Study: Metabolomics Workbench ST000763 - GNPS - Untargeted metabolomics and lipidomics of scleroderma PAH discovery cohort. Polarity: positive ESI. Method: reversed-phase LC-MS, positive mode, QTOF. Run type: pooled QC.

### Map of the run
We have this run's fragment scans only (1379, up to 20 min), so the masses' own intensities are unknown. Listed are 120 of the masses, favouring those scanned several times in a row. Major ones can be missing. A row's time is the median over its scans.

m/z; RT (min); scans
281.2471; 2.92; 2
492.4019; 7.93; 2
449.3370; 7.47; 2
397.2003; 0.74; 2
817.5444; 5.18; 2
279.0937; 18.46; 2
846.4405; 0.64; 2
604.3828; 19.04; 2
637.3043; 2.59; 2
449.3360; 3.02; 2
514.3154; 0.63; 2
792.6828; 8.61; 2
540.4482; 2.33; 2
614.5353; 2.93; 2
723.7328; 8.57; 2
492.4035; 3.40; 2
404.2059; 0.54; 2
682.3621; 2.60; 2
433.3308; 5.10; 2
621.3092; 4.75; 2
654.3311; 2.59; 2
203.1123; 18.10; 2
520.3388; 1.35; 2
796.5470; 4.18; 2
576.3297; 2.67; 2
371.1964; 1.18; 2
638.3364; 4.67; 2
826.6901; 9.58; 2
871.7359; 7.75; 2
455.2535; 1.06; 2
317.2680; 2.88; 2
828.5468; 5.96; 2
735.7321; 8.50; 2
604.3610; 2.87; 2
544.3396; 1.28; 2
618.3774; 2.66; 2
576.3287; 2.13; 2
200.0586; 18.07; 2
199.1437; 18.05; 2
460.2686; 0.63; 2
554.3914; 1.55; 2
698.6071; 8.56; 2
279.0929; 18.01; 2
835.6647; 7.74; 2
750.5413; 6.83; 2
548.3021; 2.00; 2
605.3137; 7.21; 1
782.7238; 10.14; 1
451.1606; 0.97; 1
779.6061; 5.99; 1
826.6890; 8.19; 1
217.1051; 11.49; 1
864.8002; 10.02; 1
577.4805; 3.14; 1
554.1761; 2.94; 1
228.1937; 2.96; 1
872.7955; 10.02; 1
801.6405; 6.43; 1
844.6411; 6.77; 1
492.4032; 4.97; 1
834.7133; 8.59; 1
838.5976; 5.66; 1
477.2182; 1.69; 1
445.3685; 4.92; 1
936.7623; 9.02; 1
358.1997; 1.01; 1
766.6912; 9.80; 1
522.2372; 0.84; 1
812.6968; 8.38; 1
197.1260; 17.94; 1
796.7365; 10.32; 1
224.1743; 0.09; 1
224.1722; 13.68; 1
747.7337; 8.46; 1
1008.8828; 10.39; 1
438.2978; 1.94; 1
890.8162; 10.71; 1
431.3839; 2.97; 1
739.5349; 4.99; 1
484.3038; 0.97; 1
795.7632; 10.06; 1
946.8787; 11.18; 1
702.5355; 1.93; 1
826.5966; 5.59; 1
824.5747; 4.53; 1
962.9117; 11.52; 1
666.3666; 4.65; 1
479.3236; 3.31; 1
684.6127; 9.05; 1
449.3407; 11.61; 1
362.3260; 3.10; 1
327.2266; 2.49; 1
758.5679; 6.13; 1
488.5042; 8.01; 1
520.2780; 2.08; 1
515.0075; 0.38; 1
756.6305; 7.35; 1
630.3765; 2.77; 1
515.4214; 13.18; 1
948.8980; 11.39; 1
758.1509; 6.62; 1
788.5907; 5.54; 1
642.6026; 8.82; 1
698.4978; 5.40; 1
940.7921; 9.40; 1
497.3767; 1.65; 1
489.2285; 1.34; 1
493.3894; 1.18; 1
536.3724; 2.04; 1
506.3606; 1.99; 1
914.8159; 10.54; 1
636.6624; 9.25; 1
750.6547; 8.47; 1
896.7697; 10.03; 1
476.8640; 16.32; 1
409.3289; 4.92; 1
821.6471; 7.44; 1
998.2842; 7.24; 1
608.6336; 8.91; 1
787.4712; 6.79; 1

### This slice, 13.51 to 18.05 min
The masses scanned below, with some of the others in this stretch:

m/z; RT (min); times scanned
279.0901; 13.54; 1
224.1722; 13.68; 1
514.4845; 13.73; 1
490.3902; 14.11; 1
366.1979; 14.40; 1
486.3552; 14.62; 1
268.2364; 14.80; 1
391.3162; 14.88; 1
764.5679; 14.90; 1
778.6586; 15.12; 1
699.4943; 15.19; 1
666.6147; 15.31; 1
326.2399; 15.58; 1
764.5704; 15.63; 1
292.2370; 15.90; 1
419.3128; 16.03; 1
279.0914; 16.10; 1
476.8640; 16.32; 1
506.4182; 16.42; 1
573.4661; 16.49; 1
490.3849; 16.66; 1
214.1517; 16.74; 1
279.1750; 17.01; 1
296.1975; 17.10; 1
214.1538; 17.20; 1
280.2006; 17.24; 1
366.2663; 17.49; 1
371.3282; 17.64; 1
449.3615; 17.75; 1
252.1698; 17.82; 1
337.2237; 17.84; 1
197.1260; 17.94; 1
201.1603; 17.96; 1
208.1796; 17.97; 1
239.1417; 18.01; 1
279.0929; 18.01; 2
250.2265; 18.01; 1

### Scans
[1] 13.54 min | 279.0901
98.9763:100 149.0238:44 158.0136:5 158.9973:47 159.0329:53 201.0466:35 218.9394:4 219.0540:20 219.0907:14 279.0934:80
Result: Reads as metal adduct ion. Estimated probability 0.56.

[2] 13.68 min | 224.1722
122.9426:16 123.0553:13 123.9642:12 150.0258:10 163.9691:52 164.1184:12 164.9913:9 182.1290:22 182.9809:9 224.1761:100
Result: Reads as inorganic or metal-containing ion. A better scan would help confirm this. Estimated probability 0.70.

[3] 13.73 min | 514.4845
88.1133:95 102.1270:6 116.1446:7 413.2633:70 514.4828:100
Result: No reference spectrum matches. Formula: undetermined. Fragments with one fitting formula: 116.1446 C7H18N+, 102.1270 C6H16N+, 88.1133 C5H14N+.

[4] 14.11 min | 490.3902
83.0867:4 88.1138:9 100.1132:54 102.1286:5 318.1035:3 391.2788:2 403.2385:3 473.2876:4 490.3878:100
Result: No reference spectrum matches. Ranked ion formulas (unconfirmed): C30H52NO4+, score 0.45. Fragments with one fitting formula: 102.1286 C6H16N+, 100.1132 C6H14N+, 83.0867 C6H11+.

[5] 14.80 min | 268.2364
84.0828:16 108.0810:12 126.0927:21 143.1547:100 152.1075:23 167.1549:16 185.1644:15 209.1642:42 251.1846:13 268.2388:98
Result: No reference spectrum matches. Ranked ion formulas (unconfirmed): C15H30N3O+, score 0.09. Mass differences fit C3H9N to 209.1642. Fragments with one fitting formula: 143.1547 C8H19N2+.

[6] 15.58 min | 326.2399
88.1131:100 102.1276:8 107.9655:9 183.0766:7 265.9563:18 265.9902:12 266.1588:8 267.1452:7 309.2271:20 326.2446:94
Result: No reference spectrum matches. Formula: undetermined. Fragments with one fitting formula: 102.1276 C6H16N+, 88.1131 C5H14N+.

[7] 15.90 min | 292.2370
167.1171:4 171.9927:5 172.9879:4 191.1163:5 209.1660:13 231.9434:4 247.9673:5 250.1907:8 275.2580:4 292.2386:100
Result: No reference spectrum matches. Formula: undetermined. Mass differences fit C3H6 to 250.1907.

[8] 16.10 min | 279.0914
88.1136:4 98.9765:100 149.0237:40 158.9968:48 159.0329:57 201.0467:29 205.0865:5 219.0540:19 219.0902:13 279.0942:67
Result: Reads as metal adduct ion. Estimated probability 0.56.

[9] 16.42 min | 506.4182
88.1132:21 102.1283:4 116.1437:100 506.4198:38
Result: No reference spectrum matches. Ranked ion formulas (unconfirmed): C31H56NO4+, score 0.48. Fragments with one fitting formula: 116.1437 C7H18N+, 88.1132 C5H14N+.

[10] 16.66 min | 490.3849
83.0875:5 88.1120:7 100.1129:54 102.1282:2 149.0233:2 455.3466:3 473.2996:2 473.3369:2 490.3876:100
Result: C30H52NO4+; most likely C30H51NO4 as [M+H]+. No structure assigned. Estimated probability 0.86.
Peak formulas, by exact mass:
- 88.1120 C5H14N+
- 100.1129 C6H14N+
- 490.3876 C30H52NO4+ precursor

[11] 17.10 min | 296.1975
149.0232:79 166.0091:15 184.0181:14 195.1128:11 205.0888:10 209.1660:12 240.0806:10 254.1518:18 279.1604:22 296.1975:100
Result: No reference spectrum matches. Formula: undetermined. Mass differences fit C3H6 to 254.1518.

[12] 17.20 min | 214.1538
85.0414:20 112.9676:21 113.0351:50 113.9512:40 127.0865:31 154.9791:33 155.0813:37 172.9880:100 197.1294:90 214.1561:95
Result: Ion formula probably C10H20N3O2+. This spectrum alone may not be enough to confirm it.

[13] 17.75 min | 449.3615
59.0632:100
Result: Ion formula probably C28H49O4+.

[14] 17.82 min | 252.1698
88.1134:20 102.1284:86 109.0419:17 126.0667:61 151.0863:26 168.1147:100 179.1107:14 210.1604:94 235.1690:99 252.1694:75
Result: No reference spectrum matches. Ranked ion formulas (unconfirmed): C13H22N3O2+, score 0.39. Mass differences fit C2H2O to 210.1604. Fragments with one fitting formula: 102.1284 C6H16N+.

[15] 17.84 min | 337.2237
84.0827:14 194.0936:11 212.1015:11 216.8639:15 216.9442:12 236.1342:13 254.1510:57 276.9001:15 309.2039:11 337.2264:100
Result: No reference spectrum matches. Formula: undetermined.

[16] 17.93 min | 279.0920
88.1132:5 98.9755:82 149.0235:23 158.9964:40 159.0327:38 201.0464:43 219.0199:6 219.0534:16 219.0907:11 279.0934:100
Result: The ion is C18H16OP+. Much of the strong signal is not assigned to this ion.

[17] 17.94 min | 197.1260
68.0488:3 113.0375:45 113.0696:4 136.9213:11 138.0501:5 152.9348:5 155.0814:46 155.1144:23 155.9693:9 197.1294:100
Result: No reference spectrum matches. Formula: undetermined. Fragments with one fitting formula: 68.0488 C4H6N+.

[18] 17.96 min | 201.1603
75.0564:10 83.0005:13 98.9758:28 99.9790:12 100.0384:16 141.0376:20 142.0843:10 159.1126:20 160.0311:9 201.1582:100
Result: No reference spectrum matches. Formula: undetermined. Fragments with one fitting formula: 75.0564 C2H7N2O+.

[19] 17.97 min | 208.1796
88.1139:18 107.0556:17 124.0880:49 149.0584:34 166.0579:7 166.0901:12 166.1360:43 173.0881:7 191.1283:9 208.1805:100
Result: Ion formula probably C12H22N3+. A better scan would help confirm this.

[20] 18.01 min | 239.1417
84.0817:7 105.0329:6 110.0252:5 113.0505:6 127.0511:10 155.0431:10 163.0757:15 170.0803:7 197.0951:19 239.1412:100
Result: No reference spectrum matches. Formula: undetermined. Mass differences fit C3H6 to 197.0951. Fragments with one fitting formula: 84.0817 C5H10N+. Commonly read as 84.0817 (lysine or pipecolate immonium), though other structures fit.

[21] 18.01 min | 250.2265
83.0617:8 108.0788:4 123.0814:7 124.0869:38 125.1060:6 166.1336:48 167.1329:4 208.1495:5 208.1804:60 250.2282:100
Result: Ion formula probably C15H28N3+. A better scan would help confirm this. Estimated probability 0.58.
Peak formulas, by exact mass:
- 124.0869 C6H10N3+
- 166.1336 C9H16N3+ (C6H12 lost)
- 208.1804 C12H22N3+ (C3H6 lost)
- 250.2282 C15H28N3+ precursor

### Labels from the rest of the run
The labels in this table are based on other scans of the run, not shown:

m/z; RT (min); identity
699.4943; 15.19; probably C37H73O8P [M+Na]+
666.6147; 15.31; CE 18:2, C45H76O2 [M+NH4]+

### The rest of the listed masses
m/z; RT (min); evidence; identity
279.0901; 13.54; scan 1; probably a metal adduct ion
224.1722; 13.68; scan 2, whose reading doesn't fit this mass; unknown
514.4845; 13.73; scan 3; unknown
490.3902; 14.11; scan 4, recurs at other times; unknown (perhaps background, or a peak's tail)
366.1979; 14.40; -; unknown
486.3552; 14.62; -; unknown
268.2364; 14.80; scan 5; unknown
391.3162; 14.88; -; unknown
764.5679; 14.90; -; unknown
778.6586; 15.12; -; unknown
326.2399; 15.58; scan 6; unknown
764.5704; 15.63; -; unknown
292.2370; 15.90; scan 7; unknown
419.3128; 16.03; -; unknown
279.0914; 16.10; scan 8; probably a metal adduct ion
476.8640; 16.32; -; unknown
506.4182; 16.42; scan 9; unknown
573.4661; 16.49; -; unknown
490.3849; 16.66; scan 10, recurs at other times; probably C30H51NO4 [M+H]+ (perhaps background, or a peak's tail)
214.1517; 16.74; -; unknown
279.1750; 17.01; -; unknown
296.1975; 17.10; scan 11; unknown
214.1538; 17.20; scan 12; tentatively C10H20N3O2+
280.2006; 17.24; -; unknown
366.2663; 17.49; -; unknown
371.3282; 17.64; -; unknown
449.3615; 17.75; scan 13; tentatively C28H49O4+
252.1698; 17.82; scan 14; unknown
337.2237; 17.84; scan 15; unknown
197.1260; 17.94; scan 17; unknown
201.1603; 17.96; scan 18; unknown
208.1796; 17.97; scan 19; tentatively C12H22N3+
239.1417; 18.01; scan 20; unknown
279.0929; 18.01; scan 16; probably C18H16OP+ (the spectrum may be mixed)
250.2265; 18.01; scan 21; tentatively C15H28N3+